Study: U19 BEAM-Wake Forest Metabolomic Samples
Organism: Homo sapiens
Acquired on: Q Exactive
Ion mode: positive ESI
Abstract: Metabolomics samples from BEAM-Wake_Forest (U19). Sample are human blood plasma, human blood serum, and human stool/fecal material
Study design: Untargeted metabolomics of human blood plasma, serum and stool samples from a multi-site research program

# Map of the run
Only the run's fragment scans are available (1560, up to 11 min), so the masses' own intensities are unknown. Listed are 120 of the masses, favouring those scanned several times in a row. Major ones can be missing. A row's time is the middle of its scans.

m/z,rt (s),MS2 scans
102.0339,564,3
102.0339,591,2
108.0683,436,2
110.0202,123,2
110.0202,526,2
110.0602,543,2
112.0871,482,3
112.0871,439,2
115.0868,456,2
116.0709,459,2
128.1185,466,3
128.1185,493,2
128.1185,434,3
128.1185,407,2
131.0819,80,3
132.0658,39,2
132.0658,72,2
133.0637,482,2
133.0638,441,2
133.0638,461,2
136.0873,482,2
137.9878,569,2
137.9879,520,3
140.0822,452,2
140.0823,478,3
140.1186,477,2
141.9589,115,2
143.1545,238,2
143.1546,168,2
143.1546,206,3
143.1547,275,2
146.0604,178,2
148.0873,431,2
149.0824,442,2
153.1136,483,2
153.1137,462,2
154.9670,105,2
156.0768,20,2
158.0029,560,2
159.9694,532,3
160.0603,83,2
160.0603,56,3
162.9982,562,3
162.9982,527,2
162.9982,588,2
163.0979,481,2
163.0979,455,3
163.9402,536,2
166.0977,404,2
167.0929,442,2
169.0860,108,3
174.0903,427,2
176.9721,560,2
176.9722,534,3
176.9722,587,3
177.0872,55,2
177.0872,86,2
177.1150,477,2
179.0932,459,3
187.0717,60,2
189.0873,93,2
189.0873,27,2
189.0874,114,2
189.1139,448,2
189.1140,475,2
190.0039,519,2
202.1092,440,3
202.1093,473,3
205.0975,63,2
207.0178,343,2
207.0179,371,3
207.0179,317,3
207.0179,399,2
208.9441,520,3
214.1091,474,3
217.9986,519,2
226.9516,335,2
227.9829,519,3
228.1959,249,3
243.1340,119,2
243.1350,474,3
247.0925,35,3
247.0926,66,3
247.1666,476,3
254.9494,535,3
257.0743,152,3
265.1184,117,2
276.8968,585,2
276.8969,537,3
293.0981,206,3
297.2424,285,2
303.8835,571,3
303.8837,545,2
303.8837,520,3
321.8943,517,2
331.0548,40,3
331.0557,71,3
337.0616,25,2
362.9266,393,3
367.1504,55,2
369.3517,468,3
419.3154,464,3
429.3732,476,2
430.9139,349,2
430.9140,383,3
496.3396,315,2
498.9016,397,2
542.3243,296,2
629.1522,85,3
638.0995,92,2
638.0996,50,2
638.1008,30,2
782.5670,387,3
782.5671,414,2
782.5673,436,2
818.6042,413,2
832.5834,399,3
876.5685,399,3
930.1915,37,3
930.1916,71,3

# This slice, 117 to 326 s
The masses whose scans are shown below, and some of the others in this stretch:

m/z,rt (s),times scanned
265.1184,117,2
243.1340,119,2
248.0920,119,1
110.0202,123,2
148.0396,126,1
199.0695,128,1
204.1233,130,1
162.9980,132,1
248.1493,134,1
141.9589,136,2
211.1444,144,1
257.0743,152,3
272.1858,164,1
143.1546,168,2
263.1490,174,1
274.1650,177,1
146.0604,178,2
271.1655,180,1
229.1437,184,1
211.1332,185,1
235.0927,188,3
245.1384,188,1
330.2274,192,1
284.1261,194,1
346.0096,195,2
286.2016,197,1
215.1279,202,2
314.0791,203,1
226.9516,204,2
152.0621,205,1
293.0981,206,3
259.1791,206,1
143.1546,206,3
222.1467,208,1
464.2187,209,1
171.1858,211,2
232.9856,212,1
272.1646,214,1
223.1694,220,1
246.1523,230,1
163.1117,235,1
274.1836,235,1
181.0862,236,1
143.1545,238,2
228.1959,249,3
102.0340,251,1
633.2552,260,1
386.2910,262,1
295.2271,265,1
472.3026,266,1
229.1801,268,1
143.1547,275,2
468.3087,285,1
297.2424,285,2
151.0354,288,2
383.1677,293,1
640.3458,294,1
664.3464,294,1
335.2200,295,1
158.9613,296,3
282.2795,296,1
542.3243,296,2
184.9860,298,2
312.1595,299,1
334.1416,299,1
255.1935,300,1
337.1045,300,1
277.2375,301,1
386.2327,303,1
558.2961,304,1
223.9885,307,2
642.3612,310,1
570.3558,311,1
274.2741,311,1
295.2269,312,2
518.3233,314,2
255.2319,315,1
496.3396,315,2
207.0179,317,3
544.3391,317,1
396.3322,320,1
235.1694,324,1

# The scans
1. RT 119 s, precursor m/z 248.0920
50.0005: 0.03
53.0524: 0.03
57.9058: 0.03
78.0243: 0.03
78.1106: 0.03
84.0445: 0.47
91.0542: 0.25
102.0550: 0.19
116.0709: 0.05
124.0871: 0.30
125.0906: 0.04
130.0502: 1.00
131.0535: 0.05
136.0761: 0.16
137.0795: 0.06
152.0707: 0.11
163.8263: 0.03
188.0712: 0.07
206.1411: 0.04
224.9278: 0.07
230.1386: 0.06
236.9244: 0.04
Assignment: Ion formula C13H14NO4+; adduct and structure open. Confidence 0.97. Class: Carboxylic acids and derivatives.
Peak formulas, by exact mass: 188.0712: C11H10NO2+ (loss of C2H4O2) | 152.0707: C8H10NO2+ (loss of C5H4O2) | 136.0761: C8H10NO+ | 130.0502: C5H8NO3+ | 116.0709: C5H10NO2+ | 102.0550: C4H8NO2+ | 91.0542: C7H7+ | 84.0445: C4H6NO+

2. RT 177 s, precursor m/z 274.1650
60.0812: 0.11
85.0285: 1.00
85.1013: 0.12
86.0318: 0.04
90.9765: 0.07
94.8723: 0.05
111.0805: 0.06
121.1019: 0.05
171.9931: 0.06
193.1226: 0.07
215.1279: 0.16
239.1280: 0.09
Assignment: acylcarnitine; CAR 6:1;O; C13H23NO5; [M+H]+. Only the carbons, unsaturation and extra oxygens of the chain are known.
Peak formulas, by exact mass: 239.1280: C13H19O4+ (loss of H2O + NH3) | 215.1279: C11H19O4+ (loss of C2H5NO) | 193.1226: C12H17O2+ | 121.1019: C9H13+ | 111.0805: C7H11O+ | 85.1013: C6H13+ | 85.0285: C4H5O2+ | 60.0812: C3H10N+

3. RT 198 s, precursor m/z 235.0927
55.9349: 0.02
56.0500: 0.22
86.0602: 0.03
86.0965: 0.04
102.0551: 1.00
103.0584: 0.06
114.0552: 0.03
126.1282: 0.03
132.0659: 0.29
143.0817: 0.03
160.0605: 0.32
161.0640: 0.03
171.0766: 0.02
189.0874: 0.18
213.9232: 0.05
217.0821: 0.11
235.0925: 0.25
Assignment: Likely Ethylenediaminetriacetic acid, O=C(O)CNCCN(CC(=O)O)CC(=O)O (C8H14N2O6, [M+H]+). Confidence 0.71. Class: Carboxylic acids and derivatives.
Peak formulas, by exact mass: 235.0925: precursor | 217.0821: C8H13N2O5+ (loss of H2O) | 189.0874: C7H13N2O4+ (loss of CH2O2) | 160.0605: C6H10NO4+ (piece *CCN(CC(=O)O)CC(=O)O) | 132.0659: C5H10NO3+ | 102.0551: C4H8NO2+ (piece *CCNCC(=O)O) | 86.0965: C5H12N+ | 56.0500: C3H6N+
Ranked candidates for C8H14N2O6 [M+H]+: Ethylenediaminetriacetic acid, O=C(O)CNCCN(CC(=O)O)CC(=O)O: 0.71 | not listed: 0.29

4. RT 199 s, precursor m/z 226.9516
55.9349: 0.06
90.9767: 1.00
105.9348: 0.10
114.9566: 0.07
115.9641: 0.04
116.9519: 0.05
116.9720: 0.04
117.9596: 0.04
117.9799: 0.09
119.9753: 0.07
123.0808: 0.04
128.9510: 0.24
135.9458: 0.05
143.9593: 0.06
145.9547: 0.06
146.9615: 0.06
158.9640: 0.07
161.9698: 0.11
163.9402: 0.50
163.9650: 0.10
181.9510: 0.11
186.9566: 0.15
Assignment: Reads as salt cluster ion. Confidence 0.80.

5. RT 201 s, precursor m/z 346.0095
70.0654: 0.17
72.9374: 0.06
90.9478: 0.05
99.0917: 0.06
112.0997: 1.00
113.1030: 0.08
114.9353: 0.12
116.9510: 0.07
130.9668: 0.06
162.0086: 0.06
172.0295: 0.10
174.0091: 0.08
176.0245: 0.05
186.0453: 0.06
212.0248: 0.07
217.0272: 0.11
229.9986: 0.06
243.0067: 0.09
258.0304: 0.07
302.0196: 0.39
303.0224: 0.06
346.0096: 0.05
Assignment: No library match. No confident formula. Losses from the precursor: CO2 to 302.0196. Small ions: 99.0917 C5H11N2+, 70.0654 C4H8N+. Often a marker: 70.0654 (proline immonium); isomers are possible.

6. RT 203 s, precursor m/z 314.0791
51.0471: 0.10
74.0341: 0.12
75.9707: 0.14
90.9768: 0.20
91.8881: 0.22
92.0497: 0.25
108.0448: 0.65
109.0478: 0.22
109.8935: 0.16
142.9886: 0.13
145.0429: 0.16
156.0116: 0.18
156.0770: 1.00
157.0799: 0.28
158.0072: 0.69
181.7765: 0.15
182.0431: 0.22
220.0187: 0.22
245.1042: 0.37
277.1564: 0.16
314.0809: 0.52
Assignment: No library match. No confident formula. Small ions: 156.0770 C6H10N3O2+, 108.0448 C6H6NO+, 92.0497 C6H6N+.

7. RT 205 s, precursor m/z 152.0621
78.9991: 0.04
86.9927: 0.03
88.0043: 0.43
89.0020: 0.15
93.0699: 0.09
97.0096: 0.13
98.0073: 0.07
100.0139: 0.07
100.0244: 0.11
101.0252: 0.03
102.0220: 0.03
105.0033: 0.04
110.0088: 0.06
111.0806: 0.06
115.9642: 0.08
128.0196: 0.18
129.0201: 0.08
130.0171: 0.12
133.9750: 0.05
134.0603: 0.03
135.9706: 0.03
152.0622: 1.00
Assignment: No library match. No confident formula.

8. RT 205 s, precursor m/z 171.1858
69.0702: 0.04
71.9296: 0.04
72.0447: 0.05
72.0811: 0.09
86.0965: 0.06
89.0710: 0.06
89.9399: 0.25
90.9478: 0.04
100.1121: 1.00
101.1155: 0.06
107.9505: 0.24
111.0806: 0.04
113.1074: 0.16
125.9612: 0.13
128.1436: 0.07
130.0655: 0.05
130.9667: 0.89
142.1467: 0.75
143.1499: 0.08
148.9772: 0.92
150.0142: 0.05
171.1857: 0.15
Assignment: Ion formula C10H23N2+; adduct and structure open. This scan alone may not settle the call. Much of the strong signal is not assigned to this ion.

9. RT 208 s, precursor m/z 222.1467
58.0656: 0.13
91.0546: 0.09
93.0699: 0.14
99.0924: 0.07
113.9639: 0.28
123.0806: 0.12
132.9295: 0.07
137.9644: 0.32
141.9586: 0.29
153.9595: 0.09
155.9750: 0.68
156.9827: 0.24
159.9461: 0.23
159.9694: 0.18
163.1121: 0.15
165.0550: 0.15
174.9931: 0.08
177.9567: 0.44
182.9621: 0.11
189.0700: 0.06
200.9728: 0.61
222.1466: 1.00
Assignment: Reads as inorganic or metal-containing ion. This scan alone may not settle the call. Confidence 0.78.

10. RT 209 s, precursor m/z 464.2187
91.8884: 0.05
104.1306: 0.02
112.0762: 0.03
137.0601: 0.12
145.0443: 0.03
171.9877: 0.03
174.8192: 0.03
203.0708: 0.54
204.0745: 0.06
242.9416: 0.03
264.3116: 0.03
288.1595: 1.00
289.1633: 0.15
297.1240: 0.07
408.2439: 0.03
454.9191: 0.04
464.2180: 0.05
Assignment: C26H30N3O5+; most likely C26H29N3O5 as [M+H]+. No structure assigned. This scan alone may not settle the call. Confidence 0.72.
Peak formulas, by exact mass: 464.2180: precursor | 297.1240: C17H17N2O3+ | 288.1595: C17H22NO3+ | 203.0708: C12H11O3+ | 137.0601: C8H9O2+

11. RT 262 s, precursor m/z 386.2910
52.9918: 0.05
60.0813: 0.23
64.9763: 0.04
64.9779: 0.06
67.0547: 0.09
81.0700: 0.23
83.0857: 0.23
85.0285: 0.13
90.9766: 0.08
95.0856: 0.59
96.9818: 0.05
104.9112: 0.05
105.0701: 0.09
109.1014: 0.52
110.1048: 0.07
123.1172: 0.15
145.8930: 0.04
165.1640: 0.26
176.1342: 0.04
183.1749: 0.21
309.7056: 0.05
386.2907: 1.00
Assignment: Ion formula C21H40NO5+; adduct and structure open. Confidence 1.00.
Peak formulas, by exact mass: 386.2907: precursor | 183.1749: C12H23O+ | 165.1640: C12H21+ | 123.1172: C9H15+ | 109.1014: C8H13+ | 105.0701: C8H9+ | 95.0856: C7H11+ | 85.0285: C4H5O2+ | 83.0857: C6H11+ | 81.0700: C6H9+ | 67.0547: C5H7+ | 60.0813: C3H10N+

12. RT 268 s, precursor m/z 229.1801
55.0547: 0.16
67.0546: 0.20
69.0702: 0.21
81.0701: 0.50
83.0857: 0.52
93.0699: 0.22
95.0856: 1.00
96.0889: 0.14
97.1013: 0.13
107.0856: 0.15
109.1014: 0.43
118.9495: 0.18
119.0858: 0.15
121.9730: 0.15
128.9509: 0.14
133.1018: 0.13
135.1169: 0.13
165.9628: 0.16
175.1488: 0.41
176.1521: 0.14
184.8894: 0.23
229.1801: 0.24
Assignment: Ion formula C13H25O3+; adduct and structure open. Confidence 1.00.
Peak formulas, by exact mass: 229.1801: precursor | 175.1488: C13H19+ (loss of 3 H2O) | 135.1169: C10H15+ | 133.1018: C10H13+ | 119.0858: C9H11+ | 109.1014: C8H13+ | 107.0856: C8H11+ | 97.1013: C7H13+ | 95.0856: C7H11+ | 93.0699: C7H9+ | 83.0857: C6H11+ | 81.0701: C6H9+ | 69.0702: C5H9+ | 67.0546: C5H7+ | 55.0547: C4H7+

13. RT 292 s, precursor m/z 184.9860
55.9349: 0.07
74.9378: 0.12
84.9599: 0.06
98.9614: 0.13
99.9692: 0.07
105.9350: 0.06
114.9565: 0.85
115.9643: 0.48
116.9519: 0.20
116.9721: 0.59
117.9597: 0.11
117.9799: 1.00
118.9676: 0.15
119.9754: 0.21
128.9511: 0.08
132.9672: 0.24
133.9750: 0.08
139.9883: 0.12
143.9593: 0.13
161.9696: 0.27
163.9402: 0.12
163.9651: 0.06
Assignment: Reads as inorganic or metal-containing ion. Confidence 0.80.

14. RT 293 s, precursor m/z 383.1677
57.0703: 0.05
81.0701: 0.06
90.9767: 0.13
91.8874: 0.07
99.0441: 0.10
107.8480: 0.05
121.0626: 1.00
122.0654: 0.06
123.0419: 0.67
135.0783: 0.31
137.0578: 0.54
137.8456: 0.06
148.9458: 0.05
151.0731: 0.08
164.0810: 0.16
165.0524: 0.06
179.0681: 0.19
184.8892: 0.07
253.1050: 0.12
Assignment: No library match. Formula candidates: C17H28NaO8+ 0.60. The first would be C17H28O8 as [M+Na]+. Assuming C17H28NaO8+: assigned ions: 253.1050 C11H18NaO5+, 179.0681 C8H12NaO3+, 165.0524 C7H10NaO3+, 151.0731 C7H12NaO2+, 137.0578 C6H10NaO2+, 135.0783 C7H12NaO+, 123.0419 C5H8NaO2+, 121.0626 C6H10NaO+, 99.0441 C5H7O2+, 81.0701 C6H9+, 57.0703 C4H9+.

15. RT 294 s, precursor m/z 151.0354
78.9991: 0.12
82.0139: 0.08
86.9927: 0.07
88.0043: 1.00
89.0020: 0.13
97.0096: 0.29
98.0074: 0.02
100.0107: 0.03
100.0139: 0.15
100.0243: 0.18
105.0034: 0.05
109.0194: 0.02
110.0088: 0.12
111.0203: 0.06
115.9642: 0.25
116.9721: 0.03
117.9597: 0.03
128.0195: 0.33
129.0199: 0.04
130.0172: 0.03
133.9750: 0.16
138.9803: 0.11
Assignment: Likely magnesium adduct ion: MgC5H7N2O2+. This scan alone may not settle the call. Confidence 0.77.

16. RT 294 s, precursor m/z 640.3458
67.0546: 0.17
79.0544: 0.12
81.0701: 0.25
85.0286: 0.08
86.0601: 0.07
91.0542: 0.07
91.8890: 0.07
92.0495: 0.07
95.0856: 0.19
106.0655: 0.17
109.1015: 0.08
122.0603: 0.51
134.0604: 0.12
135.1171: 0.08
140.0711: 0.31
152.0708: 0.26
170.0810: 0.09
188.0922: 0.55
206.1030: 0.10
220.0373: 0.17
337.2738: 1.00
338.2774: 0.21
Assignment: C29H55NO12P+; most likely C29H54NO12P as [M+H]+. No structure assigned. Confidence 0.90.
Peak formulas, by exact mass: 337.2738: C21H37O3+ | 220.0373: C7H11NO5P+ | 206.1030: C8H16NO5+ | 188.0922: C8H14NO4+ | 170.0810: C8H12NO3+ | 152.0708: C8H10NO2+ | 140.0711: C7H10NO2+ | 135.1171: C10H15+ | 134.0604: C8H8NO+ | 122.0603: C7H8NO+ | 109.1015: C8H13+ | 106.0655: C7H8N+ | 95.0856: C7H11+ | 92.0495: C6H6N+ | 91.0542: C7H7+ | 86.0601: C4H8NO+ | 85.0286: C4H5O2+ | 81.0701: C6H9+ | 79.0544: C6H7+ | 67.0546: C5H7+
Ranked candidates for C29H54NO12P [M+H]+: CCCCCC=CCC=CCCCCCCCC(=O)OCC(O)COP(=O)(O)OCCNCC1(O)OCC(O)C(O)C1O: 0.39 | CCCCCC=CCC=CCCCCCCCC(=O)OC(CO)COP(=O)(O)OCCNCC1(O)OCC(O)C(O)C1O: 0.27 | Hexosyl LPE 18:2, CCCCCC=CCC=CCCCCCCCC(=O)OC(CO)COP(=O)(O)OCCNC1OC(CO)C(O)C(O)C1O: 0.06 | not listed: 0.28

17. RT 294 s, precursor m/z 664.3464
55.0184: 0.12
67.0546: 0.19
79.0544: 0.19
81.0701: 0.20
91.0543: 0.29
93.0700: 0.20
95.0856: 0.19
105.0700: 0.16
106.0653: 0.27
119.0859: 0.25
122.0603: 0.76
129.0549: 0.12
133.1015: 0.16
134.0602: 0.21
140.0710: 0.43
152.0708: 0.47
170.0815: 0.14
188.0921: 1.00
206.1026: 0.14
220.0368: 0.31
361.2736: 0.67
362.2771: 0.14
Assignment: C31H55NO12P+; most likely C31H54NO12P as [M+H]+. No structure assigned. Confidence 0.92.
Peak formulas, by exact mass: 361.2736: C23H37O3+ | 220.0368: C7H11NO5P+ | 206.1026: C8H16NO5+ | 188.0921: C8H14NO4+ | 170.0815: C8H12NO3+ | 152.0708: C8H10NO2+ | 140.0710: C7H10NO2+ | 134.0602: C8H8NO+ | 133.1015: C10H13+ | 129.0549: C6H9O3+ | 122.0603: C7H8NO+ | 119.0859: C9H11+ | 106.0653: C7H8N+ | 105.0700: C8H9+ | 95.0856: C7H11+ | 93.0700: C7H9+ | 91.0543: C7H7+ | 81.0701: C6H9+ | 79.0544: C6H7+ | 67.0546: C5H7+ | 55.0184: C3H3O+
Ranked candidates for C31H54NO12P [M+H]+: CCCCCC=CCC=CCC=CCC=CCCCC(=O)OC(CO)COP(=O)(O)OCCNCC1(O)OCC(O)C(O)C1O (in silico): 0.14 | CCCCCC=CCC=CCC=CCC=CCCCC(=O)OCC(O)COP(=O)(O)OCCNCC1(O)OCC(O)C(O)C1O (in silico): 0.08 | not listed: 0.78

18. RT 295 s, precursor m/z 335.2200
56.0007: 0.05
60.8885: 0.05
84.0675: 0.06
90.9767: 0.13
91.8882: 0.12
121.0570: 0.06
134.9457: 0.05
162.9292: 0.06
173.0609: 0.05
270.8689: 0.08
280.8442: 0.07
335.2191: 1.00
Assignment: Ion formula C18H32NaO4+; adduct and structure open. This scan alone may not settle the call.

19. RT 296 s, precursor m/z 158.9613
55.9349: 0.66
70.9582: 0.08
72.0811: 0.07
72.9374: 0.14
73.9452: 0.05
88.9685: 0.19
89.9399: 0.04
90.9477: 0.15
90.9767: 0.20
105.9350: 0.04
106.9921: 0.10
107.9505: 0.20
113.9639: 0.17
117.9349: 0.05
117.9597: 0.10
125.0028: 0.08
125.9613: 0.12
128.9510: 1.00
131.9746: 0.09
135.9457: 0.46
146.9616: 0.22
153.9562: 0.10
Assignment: Reads as inorganic or metal-containing ion. Confidence 0.80.

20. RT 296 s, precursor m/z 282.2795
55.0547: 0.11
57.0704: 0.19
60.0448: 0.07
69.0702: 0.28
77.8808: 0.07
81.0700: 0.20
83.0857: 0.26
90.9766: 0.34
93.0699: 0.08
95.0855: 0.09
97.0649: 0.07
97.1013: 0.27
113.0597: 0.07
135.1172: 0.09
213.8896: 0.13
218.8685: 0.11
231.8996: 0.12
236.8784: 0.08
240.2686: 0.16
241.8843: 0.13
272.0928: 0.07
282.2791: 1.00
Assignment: Ion formula C18H36NO+; adduct and structure open. Confidence 0.97.
Peak formulas, by exact mass: 282.2791: precursor | 240.2686: C16H34N+ (loss of C2H2O) | 135.1172: C10H15+ | 97.1013: C7H13+ | 97.0649: C6H9O+ | 95.0855: C7H11+ | 93.0699: C7H9+ | 83.0857: C6H11+ | 81.0700: C6H9+ | 69.0702: C5H9+ | 60.0448: C2H6NO+ | 57.0704: C4H9+ | 55.0547: C4H7+

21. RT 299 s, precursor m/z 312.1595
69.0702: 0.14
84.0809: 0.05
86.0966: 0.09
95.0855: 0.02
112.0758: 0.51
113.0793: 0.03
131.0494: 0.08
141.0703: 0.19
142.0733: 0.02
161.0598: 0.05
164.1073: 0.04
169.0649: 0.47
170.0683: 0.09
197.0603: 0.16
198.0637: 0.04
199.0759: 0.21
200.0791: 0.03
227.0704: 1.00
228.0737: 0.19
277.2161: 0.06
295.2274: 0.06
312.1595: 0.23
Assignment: Likely Piperettine, O=C(C=CC=CC=Cc1ccc2c(c1)OCO2)N1CCCCC1 (C19H21NO3, [M+H]+). Confidence 0.72. Class: Benzodioxoles.
Peak formulas, by exact mass: 312.1595: precursor | 227.0704: C14H11O3+ (piece *C(=O)C=CC=CC=Cc1ccc2c(c1)OCO2) | 199.0759: C13H11O2+ (piece *C=CC=CC=Cc1ccc2c(c1)OCO2) | 197.0603: C13H9O2+ | 169.0649: C12H9O+ | 161.0598: C10H9O2+ | 141.0703: C11H9+ | 131.0494: C9H7O+ | 112.0758: C6H10NO+ (piece *C(=O)N1CCCCC1) | 86.0966: C5H12N+ (piece *N1CCCCC1) | 84.0809: C5H10N+ tetrahydropyridinium (piperidine type) | 69.0702: C5H9+
Ranked candidates for C19H21NO3 [M+H]+: Piperettine, O=C(C=CC=CC=Cc1ccc2c(c1)OCO2)N1CCCCC1: 0.72 | not listed: 0.28

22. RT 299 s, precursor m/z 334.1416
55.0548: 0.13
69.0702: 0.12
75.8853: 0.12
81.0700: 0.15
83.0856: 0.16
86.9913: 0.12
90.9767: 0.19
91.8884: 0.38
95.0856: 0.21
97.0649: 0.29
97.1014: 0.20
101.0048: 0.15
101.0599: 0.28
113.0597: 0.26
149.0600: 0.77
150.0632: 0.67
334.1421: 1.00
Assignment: Comes out with scan 21, and the two masses fit one molecule, C19H21NO3, as [M+H]+ there and [M+Na]+ here. [M+Na]+ of C19H21NO3; best candidate, uncertain: Piperettine, O=C(C=CC=CC=Cc1ccc2c(c1)OCO2)N1CCCCC1. Confidence 0.67. Class: Benzodioxoles. Another ion of the same compound would help confirm this.
Peak formulas, by exact mass: 334.1421: precursor | 149.0600: C9H9O2+ | 113.0597: C6H9O2+ | 101.0599: C5H9O2+ | 97.1014: C7H13+ | 97.0649: C6H9O+ | 95.0856: C7H11+ | 83.0856: C6H11+ | 81.0700: C6H9+ | 69.0702: C5H9+ | 55.0548: C4H7+

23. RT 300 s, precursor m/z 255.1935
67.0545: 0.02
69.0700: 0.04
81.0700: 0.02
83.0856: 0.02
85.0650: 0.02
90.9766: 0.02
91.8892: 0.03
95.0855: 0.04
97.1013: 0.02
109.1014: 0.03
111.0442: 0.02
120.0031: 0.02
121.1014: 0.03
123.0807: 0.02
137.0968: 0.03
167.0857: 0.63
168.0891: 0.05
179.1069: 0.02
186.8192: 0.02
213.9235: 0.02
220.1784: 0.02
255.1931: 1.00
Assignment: Ion formula C13H28NaO3+; adduct and structure open. Another ion of the same compound would help confirm this.

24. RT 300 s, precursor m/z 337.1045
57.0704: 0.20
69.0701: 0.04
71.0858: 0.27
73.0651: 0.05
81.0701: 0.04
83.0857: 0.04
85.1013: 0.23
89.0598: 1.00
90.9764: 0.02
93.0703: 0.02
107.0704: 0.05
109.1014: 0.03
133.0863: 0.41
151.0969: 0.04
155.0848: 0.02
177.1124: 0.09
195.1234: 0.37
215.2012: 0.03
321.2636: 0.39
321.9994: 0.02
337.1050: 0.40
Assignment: Ion formula probably C18H18NaO5+. Another ion of the same compound would help confirm this. Confidence 0.67.
Peak formulas, by exact mass: 337.1050: precursor | 107.0704: C4H11O3+ | 85.1013: C6H13+ | 73.0651: C4H9O+ | 71.0858: C5H11+ | 57.0704: C4H9+

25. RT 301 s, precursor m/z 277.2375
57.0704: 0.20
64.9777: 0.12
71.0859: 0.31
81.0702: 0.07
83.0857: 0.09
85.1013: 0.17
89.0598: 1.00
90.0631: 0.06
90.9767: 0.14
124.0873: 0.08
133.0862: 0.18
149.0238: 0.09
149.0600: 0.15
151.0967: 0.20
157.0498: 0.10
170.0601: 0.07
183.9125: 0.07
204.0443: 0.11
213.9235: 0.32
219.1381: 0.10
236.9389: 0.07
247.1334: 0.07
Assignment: [M+H]+ of C15H32O4; best candidate, uncertain: 2-[2-(2-nonoxyethoxy)ethoxy]ethanol, CCCCCCCCCOCCOCCOCCO. Confidence 0.65. Class: Organooxygen compounds.
Peak formulas, by exact mass: 151.0967: C6H15O4+ | 85.1013: C6H13+ | 83.0857: C6H11+ | 81.0702: C6H9+ | 71.0859: C5H11+ | 57.0704: C4H9+
Ranked candidates for C15H32O4 [M+H]+: 2-[2-(2-nonoxyethoxy)ethoxy]ethanol, CCCCCCCCCOCCOCCOCCO: 0.65 | not listed: 0.35

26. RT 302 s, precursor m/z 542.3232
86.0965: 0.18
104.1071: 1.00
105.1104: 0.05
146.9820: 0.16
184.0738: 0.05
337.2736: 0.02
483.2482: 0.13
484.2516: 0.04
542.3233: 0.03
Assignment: C26H50NNaO7P+; most likely C26H50NO7P as [M+Na]+. No structure assigned. Confidence 0.97. Class: Glycerophospholipids.
Peak formulas, by exact mass: 542.3233: precursor | 483.2482: C23H41NaO7P+ (loss of C3H9N) | 146.9820: C2H5NaO4P+ | 104.1071: C5H14NO+ | 86.0965: C5H12N+

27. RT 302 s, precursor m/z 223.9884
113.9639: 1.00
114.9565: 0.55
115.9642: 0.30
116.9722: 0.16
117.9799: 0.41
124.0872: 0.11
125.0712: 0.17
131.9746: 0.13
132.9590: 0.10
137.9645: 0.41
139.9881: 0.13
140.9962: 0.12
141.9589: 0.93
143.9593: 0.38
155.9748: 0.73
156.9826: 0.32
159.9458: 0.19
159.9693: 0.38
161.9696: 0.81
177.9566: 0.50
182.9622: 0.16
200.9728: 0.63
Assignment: Reads as inorganic or metal-containing ion. Confidence 0.80.

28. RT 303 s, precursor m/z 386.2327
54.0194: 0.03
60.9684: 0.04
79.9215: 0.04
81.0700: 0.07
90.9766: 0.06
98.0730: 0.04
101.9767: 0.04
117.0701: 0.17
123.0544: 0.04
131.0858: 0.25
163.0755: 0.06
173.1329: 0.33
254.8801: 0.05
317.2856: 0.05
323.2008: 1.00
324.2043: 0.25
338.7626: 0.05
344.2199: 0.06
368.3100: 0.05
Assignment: [M+NH4]+ of C23H28O4; best candidate, uncertain: CC(C(=O)O)c1ccc(CCCCCc2ccc(C(C)C(=O)O)cc2)cc1. Confidence 0.52.
Peak formulas, by exact mass: 323.2008: C22H27O2+ (loss of CH5NO2) | 173.1329: C13H17+ | 163.0755: C10H11O2+ | 131.0858: C10H11+ | 117.0701: C9H9+ | 81.0700: C6H9+
Ranked candidates for C23H28O4 [M+NH4]+: CC(C(=O)O)c1ccc(CCCCCc2ccc(C(C)C(=O)O)cc2)cc1: 0.52 | 2-[4-[7-[4-(carboxymethyl)phenyl]heptyl]phenyl]acetic acid, O=C(O)Cc1ccc(CCCCCCCc2ccc(CC(=O)O)cc2)cc1: 0.09 | CC(C(=O)O)c1ccc(CC(C)(C)Cc2ccc(C(C)C(=O)O)cc2)cc1: 0.05 | not listed: 0.34

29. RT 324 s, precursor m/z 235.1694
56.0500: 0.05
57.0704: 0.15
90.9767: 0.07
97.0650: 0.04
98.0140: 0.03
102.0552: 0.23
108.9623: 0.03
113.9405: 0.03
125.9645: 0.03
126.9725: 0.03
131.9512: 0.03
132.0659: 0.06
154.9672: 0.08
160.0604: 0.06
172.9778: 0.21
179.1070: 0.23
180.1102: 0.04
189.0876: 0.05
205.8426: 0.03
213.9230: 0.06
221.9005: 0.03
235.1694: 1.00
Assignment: Ion formula probably C15H23O2+.

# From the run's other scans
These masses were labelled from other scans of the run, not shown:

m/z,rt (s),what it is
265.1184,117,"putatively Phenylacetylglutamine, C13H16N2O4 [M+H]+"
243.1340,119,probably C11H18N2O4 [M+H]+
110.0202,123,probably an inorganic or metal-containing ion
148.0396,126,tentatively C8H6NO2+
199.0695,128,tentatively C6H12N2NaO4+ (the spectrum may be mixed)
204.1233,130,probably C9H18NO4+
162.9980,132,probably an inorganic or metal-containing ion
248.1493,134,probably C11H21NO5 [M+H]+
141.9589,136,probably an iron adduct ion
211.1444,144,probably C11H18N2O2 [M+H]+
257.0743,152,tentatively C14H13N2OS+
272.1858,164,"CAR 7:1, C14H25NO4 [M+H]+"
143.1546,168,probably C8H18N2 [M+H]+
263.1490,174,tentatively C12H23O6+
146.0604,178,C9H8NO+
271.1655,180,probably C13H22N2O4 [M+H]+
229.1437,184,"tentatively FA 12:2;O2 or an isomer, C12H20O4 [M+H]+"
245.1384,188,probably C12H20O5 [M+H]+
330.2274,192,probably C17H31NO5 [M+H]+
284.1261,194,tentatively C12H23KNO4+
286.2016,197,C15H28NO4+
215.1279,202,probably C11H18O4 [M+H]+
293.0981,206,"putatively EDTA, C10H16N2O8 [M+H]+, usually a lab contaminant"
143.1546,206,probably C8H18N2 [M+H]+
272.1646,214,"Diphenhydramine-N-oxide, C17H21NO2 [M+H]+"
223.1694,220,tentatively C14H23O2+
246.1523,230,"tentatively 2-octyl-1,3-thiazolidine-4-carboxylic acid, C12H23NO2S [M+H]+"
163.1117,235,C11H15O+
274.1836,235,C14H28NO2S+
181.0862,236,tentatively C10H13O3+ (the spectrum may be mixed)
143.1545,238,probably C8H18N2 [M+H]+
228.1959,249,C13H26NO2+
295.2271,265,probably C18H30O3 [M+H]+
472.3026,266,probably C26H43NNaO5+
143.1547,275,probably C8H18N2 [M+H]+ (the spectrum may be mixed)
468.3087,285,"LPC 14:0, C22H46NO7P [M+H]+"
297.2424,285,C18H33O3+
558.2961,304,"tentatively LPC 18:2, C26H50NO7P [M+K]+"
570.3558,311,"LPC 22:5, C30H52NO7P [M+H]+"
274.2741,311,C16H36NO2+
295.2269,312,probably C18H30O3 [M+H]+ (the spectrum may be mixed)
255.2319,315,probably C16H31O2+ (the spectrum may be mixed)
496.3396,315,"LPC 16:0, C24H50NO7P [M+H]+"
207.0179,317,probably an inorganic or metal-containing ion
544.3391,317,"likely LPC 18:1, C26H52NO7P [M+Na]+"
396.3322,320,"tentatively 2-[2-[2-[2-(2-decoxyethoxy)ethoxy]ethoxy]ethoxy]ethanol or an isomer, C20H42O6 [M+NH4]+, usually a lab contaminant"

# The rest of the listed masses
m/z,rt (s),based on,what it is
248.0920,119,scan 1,C13H14NO4+
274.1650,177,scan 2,"CAR 6:1;O, C13H23NO5 [M+H]+"
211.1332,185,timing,probably [M+H-H2O]+ of the molecule that gives 229.1437 (tentatively FA 12:2;O2 or an isomer)
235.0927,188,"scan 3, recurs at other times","likely Ethylenediaminetriacetic acid, C8H14N2O6 [M+H]+ (perhaps background, or a peak's tail)"
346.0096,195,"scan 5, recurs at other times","unassigned (perhaps background, or a peak's tail)"
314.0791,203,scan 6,unassigned
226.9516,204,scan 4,probably a salt cluster ion
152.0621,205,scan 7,unassigned
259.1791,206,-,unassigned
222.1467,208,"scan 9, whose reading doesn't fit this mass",unassigned
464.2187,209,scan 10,probably C26H29N3O5 [M+H]+
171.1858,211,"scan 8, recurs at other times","probably C10H23N2+ (the spectrum may be mixed) (perhaps background, or a peak's tail)"
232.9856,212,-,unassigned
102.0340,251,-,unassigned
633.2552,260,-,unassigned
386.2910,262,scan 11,C21H40NO5+
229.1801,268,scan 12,C13H25O3+
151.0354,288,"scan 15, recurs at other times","probably a magnesium adduct ion (perhaps background, or a peak's tail)"
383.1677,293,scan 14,unassigned
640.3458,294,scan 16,probably C29H54NO12P [M+H]+
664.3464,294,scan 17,probably C31H54NO12P [M+H]+
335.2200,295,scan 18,probably C18H32NaO4+
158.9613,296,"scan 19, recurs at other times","probably an inorganic or metal-containing ion (perhaps background, or a peak's tail)"
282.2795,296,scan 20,C18H36NO+
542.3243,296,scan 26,probably C26H50NO7P [M+Na]+
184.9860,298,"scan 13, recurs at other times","probably an inorganic or metal-containing ion (perhaps background, or a peak's tail)"
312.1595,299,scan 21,"likely Piperettine, C19H21NO3 [M+H]+"
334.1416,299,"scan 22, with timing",probably [M+Na]+ of the molecule that gives 312.1595 (likely Piperettine)
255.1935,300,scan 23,probably C13H28NaO3+
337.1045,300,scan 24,tentatively C18H18NaO5+
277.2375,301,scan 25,"tentatively 2-[2-(2-nonoxyethoxy)ethoxy]ethanol, C15H32O4 [M+H]+, usually a lab contaminant"
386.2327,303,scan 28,"tentatively CC(C(=O)O)c1ccc(CCCCCc2ccc(C(C)C(=O)O)cc2)cc1, C23H28O4 [M+NH4]+"
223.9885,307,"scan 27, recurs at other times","probably an inorganic or metal-containing ion (perhaps background, or a peak's tail)"
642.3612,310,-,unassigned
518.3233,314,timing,probably [M+Na]+ of the molecule that gives 496.3396 (LPC 16:0)
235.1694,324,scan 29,tentatively C15H23O2+

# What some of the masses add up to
- At 184 s, 2 masses probably come from one molecule, tentatively FA 12:2;O2 or an isomer (C12H20O4): 229.1437 [M+H]+ and 211.1332 [M+H-H2O]+.
- At 299 s, 2 masses probably come from one molecule, likely Piperettine (C19H21NO3): 312.1595 [M+H]+ and 334.1416 [M+Na]+.
- At 315 s, 2 masses probably come from one molecule, LPC 16:0 (C24H50NO7P): 496.3396 [M+H]+ and 518.3233 [M+Na]+.